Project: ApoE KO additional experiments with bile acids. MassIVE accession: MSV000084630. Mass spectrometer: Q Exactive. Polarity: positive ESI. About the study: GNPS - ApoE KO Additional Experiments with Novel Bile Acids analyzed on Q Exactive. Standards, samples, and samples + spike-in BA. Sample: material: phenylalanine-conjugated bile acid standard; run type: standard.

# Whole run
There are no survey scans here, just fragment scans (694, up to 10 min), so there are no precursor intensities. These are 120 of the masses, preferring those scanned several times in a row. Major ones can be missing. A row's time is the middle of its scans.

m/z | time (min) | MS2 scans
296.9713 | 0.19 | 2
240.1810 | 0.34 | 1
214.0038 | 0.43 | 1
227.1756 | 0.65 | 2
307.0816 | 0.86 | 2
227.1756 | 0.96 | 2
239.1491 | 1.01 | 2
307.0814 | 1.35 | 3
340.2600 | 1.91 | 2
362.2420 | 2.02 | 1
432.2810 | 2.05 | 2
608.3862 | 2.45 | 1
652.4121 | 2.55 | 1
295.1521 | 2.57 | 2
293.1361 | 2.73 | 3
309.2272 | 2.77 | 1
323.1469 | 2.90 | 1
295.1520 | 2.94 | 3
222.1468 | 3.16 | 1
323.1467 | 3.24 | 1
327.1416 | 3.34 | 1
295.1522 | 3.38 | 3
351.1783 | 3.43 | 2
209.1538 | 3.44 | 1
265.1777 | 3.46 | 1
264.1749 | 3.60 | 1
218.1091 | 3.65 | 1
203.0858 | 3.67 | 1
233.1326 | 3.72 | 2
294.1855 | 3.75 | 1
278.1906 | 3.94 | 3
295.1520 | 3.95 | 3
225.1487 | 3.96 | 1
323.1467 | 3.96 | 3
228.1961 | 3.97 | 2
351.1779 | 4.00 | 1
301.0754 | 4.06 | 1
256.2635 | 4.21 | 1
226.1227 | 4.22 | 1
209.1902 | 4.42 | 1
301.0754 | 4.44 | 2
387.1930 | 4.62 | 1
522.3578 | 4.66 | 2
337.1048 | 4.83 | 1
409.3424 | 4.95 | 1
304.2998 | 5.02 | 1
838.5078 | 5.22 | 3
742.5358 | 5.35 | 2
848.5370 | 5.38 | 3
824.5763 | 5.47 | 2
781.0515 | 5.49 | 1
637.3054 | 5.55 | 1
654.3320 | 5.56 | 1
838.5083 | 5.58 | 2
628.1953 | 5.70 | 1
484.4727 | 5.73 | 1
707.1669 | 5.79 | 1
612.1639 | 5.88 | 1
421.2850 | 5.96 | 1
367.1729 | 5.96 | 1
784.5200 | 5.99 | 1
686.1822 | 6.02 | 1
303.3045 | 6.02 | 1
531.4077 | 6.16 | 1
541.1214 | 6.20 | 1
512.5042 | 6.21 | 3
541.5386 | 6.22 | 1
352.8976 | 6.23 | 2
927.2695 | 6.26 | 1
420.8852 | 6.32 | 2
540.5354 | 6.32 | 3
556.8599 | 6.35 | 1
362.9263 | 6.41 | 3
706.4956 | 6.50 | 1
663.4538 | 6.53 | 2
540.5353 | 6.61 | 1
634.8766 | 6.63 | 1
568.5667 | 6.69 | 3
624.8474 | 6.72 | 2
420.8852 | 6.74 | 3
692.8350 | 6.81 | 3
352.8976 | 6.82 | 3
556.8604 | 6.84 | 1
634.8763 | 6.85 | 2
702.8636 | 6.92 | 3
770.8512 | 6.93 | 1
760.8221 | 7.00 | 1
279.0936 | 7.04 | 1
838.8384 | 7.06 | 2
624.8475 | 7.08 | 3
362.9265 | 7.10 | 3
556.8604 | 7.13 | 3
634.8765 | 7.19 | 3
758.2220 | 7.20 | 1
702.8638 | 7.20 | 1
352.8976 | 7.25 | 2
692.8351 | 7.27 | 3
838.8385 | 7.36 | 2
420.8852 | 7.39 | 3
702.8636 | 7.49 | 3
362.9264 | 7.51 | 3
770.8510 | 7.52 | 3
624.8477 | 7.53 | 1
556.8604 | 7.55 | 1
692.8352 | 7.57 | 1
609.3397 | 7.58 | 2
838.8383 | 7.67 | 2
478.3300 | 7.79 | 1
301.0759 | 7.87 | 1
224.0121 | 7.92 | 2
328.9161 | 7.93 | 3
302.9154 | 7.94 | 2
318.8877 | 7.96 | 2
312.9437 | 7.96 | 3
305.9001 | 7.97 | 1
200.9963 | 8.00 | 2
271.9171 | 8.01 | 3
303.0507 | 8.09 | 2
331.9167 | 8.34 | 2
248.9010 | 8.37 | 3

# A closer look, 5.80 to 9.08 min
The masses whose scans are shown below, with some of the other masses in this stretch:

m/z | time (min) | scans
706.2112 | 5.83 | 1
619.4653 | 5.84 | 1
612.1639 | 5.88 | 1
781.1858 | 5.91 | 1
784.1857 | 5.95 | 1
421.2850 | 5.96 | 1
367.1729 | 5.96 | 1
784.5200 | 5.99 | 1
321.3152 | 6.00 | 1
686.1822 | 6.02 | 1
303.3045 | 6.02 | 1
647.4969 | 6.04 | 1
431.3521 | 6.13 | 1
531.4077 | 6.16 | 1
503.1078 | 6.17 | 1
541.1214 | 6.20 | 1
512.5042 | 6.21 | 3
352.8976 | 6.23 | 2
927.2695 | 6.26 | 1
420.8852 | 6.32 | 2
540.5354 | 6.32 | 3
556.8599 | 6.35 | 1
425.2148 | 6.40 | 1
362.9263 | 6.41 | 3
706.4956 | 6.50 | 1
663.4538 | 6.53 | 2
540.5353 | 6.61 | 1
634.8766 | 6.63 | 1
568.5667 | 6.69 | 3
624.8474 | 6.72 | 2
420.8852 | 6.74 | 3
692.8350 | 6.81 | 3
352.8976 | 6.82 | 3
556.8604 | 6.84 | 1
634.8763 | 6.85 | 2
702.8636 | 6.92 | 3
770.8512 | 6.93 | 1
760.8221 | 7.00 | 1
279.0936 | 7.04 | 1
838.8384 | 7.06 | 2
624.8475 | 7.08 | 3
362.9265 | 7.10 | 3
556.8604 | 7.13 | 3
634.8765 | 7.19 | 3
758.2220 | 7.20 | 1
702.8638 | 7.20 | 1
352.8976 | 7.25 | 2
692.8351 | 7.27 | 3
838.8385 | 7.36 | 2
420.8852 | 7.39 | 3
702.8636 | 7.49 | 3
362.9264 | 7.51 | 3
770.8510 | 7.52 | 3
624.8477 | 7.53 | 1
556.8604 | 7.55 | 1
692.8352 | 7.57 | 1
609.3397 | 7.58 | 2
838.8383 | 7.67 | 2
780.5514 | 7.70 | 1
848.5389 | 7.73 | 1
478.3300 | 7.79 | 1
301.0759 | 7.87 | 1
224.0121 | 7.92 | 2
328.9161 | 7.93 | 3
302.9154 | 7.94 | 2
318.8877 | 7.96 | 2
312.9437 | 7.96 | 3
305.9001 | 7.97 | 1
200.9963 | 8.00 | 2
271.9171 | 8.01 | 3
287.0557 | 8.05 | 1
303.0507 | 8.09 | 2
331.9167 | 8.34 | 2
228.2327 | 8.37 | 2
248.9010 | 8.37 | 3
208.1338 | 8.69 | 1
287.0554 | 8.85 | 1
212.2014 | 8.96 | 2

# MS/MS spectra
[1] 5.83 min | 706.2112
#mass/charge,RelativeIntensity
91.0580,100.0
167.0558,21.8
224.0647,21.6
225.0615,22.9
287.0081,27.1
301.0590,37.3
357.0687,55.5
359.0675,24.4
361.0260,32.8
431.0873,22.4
No confident formula. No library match.

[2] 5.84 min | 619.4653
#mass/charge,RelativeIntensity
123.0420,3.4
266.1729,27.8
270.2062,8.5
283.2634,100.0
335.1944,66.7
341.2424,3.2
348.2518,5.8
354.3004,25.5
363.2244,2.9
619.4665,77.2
C34H64N2NaO6+; most likely C34H64N2O6 as [M+Na]+. No structure assigned.
Annotated peaks: 266.1729 C13H25NNaO3+; 270.2062 C15H28NO3+; 283.2634 C18H35O2+; 335.1944 C16H28N2NaO4+; 348.2518 C19H35NNaO3+; 354.3004 C21H40NO3+; 619.4665 precursor

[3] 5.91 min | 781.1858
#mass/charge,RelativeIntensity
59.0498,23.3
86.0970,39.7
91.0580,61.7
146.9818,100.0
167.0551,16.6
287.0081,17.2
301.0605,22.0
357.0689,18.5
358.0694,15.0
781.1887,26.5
By mass alone: 86.0970 C5H12N+, 59.0498 C3H7O+. Often a marker: 86.0970 (leucine or isoleucine immonium); isomers are possible. No confident formula. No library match.

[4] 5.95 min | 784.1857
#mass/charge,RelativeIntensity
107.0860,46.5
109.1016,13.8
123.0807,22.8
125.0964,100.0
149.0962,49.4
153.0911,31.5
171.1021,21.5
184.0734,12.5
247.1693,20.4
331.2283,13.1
By mass alone: 171.1021 C9H15O3+, 149.0962 C10H13O+, 125.0964 C8H13O+, 123.0807 C8H11O+, 109.1016 C8H13+, 107.0860 C8H11+. No confident formula. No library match.

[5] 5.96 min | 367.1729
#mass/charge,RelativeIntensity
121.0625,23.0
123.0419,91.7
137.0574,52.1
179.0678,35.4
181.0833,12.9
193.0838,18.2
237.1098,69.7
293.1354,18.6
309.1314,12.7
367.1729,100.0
C17H28NaO7+; most likely C17H28O7 as [M+Na]+. No structure assigned.
Annotated peaks: 121.0625 C6H10NaO+; 123.0419 C5H8NaO2+; 137.0574 C6H10NaO2+; 179.0678 C8H12NaO3+; 181.0833 C8H14NaO3+; 193.0838 C9H14NaO3+; 237.1098 C11H18NaO4+; 293.1354 C14H22NaO5+; 309.1314 C14H22NaO6+; 367.1729 precursor

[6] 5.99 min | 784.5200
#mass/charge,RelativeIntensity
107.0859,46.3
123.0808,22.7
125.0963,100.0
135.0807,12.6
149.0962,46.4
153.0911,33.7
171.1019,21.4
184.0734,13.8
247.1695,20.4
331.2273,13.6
[M+NH4]+ of C42H70O12; a weak lead is COC1CC(CC2CCC(C)C(C(C)C(=O)O)O2)OC2(OC(C)(C3CCC(C)(C4OC(C5OC(O)(COC(C)=O)C(C)CC5C)CC4C)O3)CC2C)C1C or something close to it.
Annotated peaks: 107.0859 C8H11+; 123.0808 C8H11O+; 125.0963 C8H13O+; 135.0807 C9H11O+; 149.0962 C10H13O+; 153.0911 C9H13O2+; 171.1019 C9H15O3+; 247.1695 C16H23O2+; 331.2273 C21H31O3+
Possible structures for C42H70O12 [M+NH4]+ (probability): 0.39 COC1CC(CC2CCC(C)C(C(C)C(=O)O)O2)OC2(OC(C)(C3CCC(C)(C4OC(C5OC(O)(COC(C)=O)C(C)CC5C)CC4C)O3)CC2C)C1C; 0.61 other

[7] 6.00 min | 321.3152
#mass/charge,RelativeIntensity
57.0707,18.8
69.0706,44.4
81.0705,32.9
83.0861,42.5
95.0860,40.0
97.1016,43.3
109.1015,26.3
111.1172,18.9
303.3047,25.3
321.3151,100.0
Composition C22H41O+; not identified further. Class: Fatty Acyls.
Annotated peaks: 57.0707 C4H9+; 69.0706 C5H9+; 81.0705 C6H9+; 83.0861 C6H11+; 95.0860 C7H11+; 97.1016 C7H13+; 109.1015 C8H13+; 111.1172 C8H15+; 303.3047 C22H39+; 321.3151 precursor

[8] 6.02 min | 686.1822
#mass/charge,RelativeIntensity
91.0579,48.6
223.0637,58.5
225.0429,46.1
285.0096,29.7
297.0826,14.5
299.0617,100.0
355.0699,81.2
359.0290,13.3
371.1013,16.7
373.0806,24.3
Reads as siloxane background ion.

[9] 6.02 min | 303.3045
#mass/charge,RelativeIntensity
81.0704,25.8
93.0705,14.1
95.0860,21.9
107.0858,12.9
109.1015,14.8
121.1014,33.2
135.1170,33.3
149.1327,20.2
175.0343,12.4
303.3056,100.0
Composition C22H39+; not identified further. May be an in-source fragment.
Annotated peaks: 81.0704 C6H9+; 93.0705 C7H9+; 95.0860 C7H11+; 107.0858 C8H11+; 109.1015 C8H13+; 121.1014 C9H13+; 135.1170 C10H15+; 149.1327 C11H17+; 303.3056 precursor

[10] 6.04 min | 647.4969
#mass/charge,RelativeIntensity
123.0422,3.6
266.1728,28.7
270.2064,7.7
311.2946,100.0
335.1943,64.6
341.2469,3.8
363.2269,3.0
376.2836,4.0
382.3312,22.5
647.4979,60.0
C36H68N2NaO6+; most likely C36H68N2O6 as [M+Na]+. No structure assigned.
Annotated peaks: 266.1728 C13H25NNaO3+; 270.2064 C15H28NO3+; 311.2946 C20H39O2+; 335.1943 C16H28N2NaO4+; 376.2836 C21H39NNaO3+; 647.4979 precursor

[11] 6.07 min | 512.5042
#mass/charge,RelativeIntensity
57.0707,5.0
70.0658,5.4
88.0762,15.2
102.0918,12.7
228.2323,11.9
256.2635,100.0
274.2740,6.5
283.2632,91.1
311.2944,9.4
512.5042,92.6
Composition C32H66NO3+; not identified further.
Annotated peaks: 57.0707 C4H9+; 70.0658 C4H8N+; 88.0762 C4H10NO+; 102.0918 C5H12NO+; 228.2323 C14H30NO+; 256.2635 C16H34NO+; 274.2740 C16H36NO2+; 283.2632 C18H35O2+; 311.2944 C20H39O2+; 512.5042 precursor

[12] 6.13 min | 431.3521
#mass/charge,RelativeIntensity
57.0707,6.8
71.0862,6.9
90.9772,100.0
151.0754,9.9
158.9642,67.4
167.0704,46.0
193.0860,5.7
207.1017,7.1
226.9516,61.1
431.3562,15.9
Best ion formula, uncertain: C28H47O3+. Much of the strong signal is not assigned to this ion.

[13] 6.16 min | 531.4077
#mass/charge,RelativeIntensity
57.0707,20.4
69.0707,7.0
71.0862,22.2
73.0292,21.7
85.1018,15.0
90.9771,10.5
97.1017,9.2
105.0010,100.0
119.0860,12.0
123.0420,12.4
[M+H]+ of C30H58O5S; probably CCCCCCCCCCCCOC(=O)CCSCCC(=O)OCCCCCCC(O)CCCCC or a near isomer. Class: Carboxylic acids and derivatives.
Annotated peaks: 57.0707 C4H9+; 69.0707 C5H9+; 71.0862 C5H11+; 73.0292 C3H5O2+; 85.1018 C6H13+; 97.1017 C7H13+; 105.0010 C3H5O2S+; 119.0860 C9H11+

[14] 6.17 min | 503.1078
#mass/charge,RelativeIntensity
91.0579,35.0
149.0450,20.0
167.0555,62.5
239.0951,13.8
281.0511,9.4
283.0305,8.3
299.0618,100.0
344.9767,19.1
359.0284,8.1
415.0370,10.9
Reads as siloxane background ion.

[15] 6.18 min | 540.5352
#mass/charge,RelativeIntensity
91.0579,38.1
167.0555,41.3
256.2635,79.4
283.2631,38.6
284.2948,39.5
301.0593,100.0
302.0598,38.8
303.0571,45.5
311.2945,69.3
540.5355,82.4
Best ion formula, uncertain: C34H70NO3+.

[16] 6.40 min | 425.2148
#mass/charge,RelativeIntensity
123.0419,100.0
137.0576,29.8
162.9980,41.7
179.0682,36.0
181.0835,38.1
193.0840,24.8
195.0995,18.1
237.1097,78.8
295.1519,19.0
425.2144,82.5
C20H34NaO8+; most likely C20H34O8 as [M+Na]+. No structure assigned.
Annotated peaks: 123.0419 C5H8NaO2+; 137.0576 C6H10NaO2+; 179.0682 C8H12NaO3+; 181.0835 C8H14NaO3+; 193.0840 C9H14NaO3+; 195.0995 C9H16NaO3+; 237.1097 C11H18NaO4+; 295.1519 C14H24NaO5+; 425.2144 precursor

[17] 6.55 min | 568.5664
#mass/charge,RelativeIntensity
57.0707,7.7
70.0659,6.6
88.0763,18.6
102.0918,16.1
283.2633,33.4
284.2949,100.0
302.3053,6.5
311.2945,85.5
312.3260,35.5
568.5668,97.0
Composition C36H74NO3+; not identified further. Class: Fatty Acyls.
Annotated peaks: 57.0707 C4H9+; 283.2633 C18H35O2+; 284.2949 C18H38NO+; 302.3053 C18H40NO2+; 311.2945 C20H39O2+; 312.3260 C20H42NO+; 568.5668 precursor

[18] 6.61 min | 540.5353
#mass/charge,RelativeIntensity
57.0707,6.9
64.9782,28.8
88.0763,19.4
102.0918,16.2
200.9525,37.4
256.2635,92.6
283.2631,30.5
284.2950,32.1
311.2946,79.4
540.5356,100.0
Composition C34H70NO3+; not identified further.
Annotated peaks: 57.0707 C4H9+; 88.0763 C4H10NO+; 102.0918 C5H12NO+; 256.2635 C16H34NO+; 283.2631 C18H35O2+; 284.2950 C18H38NO+; 311.2946 C20H39O2+; 540.5356 precursor

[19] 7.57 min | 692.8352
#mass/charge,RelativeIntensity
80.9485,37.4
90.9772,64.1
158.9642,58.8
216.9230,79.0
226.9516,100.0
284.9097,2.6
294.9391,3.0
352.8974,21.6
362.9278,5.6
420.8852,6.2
Reads as inorganic or metal-containing ion.

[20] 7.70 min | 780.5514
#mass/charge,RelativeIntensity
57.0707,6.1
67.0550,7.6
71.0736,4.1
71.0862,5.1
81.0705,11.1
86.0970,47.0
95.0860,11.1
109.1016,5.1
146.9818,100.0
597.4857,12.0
C42H80NNaO8P+; most likely C42H80NO8P as [M+Na]+. No structure assigned. Class: Glycerophospholipids.
Annotated peaks: 57.0707 C4H9+; 67.0550 C5H7+; 71.0862 C5H11+; 81.0705 C6H9+; 86.0970 C5H12N+; 95.0860 C7H11+; 109.1016 C8H13+; 146.9818 C2H5NaO4P+

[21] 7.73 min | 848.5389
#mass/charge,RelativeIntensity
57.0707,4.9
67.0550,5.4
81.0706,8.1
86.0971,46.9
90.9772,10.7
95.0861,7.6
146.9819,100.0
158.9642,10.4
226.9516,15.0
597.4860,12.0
By mass alone: 95.0861 C7H11+, 86.0971 C5H12N+, 81.0706 C6H9+, 67.0550 C5H7+. No confident formula. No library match.

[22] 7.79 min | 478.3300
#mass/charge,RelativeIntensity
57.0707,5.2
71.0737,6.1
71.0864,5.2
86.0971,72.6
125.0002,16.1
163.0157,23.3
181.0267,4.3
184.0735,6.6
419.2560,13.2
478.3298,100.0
Lipid LPC 16:0 (C24H50NO7P, [M+H-H2O]+); chains and positions are not fixed.
Annotated peaks: 57.0707 C4H9+; 71.0864 C5H11+; 86.0971 C5H12N+; 125.0002 C2H6O4P+; 163.0157 C5H8O4P+; 181.0267 C5H10O5P+; 184.0735 C5H15NO4P+; 419.2560 C21H40O6P+; 478.3298 precursor

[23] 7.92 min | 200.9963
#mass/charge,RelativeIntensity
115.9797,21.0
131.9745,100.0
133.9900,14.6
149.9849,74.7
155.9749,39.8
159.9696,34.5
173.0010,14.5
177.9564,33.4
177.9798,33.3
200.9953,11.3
Reads as inorganic or metal-containing ion.

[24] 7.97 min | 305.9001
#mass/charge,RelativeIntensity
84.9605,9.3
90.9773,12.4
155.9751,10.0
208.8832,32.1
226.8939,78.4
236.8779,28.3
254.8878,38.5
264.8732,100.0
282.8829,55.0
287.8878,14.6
Reads as inorganic or metal-containing ion.

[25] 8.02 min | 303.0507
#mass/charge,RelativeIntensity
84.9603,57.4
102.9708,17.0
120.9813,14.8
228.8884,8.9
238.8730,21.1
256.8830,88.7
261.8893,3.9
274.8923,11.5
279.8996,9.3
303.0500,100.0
Reads as inorganic or metal-containing ion.

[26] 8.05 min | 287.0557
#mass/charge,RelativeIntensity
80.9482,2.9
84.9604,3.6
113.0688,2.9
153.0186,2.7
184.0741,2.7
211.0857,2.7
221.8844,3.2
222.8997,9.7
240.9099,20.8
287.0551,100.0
Reads as inorganic or metal-containing ion.

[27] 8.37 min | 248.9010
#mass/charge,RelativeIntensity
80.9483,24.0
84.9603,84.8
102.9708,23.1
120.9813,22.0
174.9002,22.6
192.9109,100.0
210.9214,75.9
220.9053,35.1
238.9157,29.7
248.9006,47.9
Reads as inorganic or metal-containing ion.

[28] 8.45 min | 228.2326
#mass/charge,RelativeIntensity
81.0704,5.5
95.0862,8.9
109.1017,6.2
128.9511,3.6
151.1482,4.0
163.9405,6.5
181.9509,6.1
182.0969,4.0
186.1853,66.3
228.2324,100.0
C14H30NO+; most likely C14H29NO as [M+H]+. No structure assigned.
Annotated peaks: 81.0704 C6H9+; 95.0862 C7H11+; 109.1017 C8H13+; 151.1482 C11H19+; 186.1853 C11H24NO+; 228.2324 precursor
Possible structures for C14H29NO [M+H]+ (probability): 0.19 N-propan-2-ylundecanamide, CCCCCCCCCCC(=O)NC(C)C; 0.08 N-propylundecanamide, CCCCCCCCCCC(=O)NCCC; 0.04 NN-Dimethyllauramide, CCCCCCCCCCCC(=O)N(C)C; 0.69 other

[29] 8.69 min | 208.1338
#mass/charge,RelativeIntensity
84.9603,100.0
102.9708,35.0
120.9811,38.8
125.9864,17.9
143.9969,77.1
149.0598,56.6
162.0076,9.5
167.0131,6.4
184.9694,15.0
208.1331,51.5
Best ion formula, uncertain: C12H18NO2+. Much of the strong signal is not assigned to this ion.

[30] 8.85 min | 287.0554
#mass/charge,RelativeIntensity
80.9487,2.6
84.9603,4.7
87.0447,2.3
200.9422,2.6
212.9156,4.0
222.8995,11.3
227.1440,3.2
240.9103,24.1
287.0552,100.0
Reads as inorganic or metal-containing ion.

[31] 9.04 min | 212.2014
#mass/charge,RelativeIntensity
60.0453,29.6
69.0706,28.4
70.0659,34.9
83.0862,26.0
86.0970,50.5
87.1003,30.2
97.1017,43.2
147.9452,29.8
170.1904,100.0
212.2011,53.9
C13H26NO+; most likely C13H25NO as [M+H]+. No structure assigned.
Annotated peaks: 60.0453 C2H6NO+; 69.0706 C5H9+; 70.0659 C4H8N+; 83.0862 C6H11+; 86.0970 C5H12N+; 97.1017 C7H13+; 170.1904 C11H24N+; 212.2011 precursor
Possible structures for C13H25NO [M+H]+ (probability): 0.32 N-undec-10-enylacetamide, C=CCCCCCCCCCNC(C)=O; 0.68 other

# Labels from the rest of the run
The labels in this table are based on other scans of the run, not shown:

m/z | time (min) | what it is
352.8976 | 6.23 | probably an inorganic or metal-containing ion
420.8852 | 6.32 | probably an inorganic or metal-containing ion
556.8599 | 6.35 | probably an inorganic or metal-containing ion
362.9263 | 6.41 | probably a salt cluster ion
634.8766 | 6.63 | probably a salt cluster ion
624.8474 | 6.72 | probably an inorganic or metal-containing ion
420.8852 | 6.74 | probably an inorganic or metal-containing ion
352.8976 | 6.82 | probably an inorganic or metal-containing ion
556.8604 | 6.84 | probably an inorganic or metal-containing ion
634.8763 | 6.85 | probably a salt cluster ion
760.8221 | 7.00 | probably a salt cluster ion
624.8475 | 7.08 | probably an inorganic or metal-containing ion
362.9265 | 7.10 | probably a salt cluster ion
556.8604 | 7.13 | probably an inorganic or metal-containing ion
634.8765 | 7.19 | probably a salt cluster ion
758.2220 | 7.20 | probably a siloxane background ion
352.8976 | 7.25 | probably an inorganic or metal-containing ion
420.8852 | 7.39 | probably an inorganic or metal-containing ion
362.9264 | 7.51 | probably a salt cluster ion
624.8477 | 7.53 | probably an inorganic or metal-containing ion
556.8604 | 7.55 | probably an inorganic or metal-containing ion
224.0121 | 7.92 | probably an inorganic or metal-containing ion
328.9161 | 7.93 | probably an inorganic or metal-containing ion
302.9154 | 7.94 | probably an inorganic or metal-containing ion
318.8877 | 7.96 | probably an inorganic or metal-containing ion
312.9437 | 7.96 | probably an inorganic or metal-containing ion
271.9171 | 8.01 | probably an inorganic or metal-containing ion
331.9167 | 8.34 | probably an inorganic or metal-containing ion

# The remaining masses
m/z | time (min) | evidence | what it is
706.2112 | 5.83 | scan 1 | unassigned
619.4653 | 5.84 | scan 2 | probably C34H64N2O6 [M+Na]+
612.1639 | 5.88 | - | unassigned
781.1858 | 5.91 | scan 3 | unassigned
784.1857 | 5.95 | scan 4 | unassigned
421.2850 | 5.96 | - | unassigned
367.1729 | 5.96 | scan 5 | probably C17H28O7 [M+Na]+
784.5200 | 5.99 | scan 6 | tentatively COC1CC(CC2CCC(C)C(C(C)C(=O)O)O2)OC2(OC(C)(C3CCC(C)(C4OC(C5OC(O)(COC(C)=O)C(C)CC5C)CC4C)O3)CC2C)C1C or an isomer, C42H70O12 [M+NH4]+
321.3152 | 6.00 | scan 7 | C22H41O+
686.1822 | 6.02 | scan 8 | probably a siloxane background ion
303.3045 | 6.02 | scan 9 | C22H39+
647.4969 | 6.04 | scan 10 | probably C36H68N2O6 [M+Na]+
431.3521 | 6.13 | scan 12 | tentatively C28H47O3+ (the spectrum may be mixed)
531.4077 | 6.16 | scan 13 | likely CCCCCCCCCCCCOC(=O)CCSCCC(=O)OCCCCCCC(O)CCCCC or an isomer, C30H58O5S [M+H]+, usually a lab contaminant
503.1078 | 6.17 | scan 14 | probably a siloxane background ion
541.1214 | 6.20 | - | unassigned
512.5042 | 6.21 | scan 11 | C32H66NO3+
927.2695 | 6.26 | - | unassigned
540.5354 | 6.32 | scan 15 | tentatively C34H70NO3+
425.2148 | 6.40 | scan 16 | probably C20H34O8 [M+Na]+
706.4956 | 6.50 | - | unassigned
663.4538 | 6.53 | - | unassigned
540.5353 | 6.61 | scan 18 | C34H70NO3+
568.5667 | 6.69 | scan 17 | C36H74NO3+
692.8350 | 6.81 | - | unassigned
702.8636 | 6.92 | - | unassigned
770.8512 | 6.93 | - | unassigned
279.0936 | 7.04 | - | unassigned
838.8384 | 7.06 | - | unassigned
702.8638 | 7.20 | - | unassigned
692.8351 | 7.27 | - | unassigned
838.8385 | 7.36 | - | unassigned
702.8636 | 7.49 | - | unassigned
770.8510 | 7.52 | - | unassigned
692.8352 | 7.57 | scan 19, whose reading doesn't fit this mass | unassigned
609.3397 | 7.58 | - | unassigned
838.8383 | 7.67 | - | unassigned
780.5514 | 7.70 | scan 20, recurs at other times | probably C42H80NO8P [M+Na]+ (perhaps background, or a peak's tail)
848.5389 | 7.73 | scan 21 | unassigned
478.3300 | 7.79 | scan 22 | LPC 16:0, C24H50NO7P [M+H-H2O]+
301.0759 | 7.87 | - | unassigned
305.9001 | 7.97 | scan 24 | probably an inorganic or metal-containing ion
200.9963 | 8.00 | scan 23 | probably an inorganic or metal-containing ion
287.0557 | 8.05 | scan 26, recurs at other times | probably an inorganic or metal-containing ion (perhaps background, or a peak's tail)
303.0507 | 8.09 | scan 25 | probably an inorganic or metal-containing ion
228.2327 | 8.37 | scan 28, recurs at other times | probably C14H29NO [M+H]+ (perhaps background, or a peak's tail)
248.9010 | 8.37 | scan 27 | probably an inorganic or metal-containing ion
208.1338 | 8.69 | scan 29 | tentatively C12H18NO2+ (the spectrum may be mixed)
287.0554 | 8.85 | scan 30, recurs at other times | probably an inorganic or metal-containing ion (perhaps background, or a peak's tail)
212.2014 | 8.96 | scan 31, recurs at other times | probably C13H25NO [M+H]+ (perhaps background, or a peak's tail)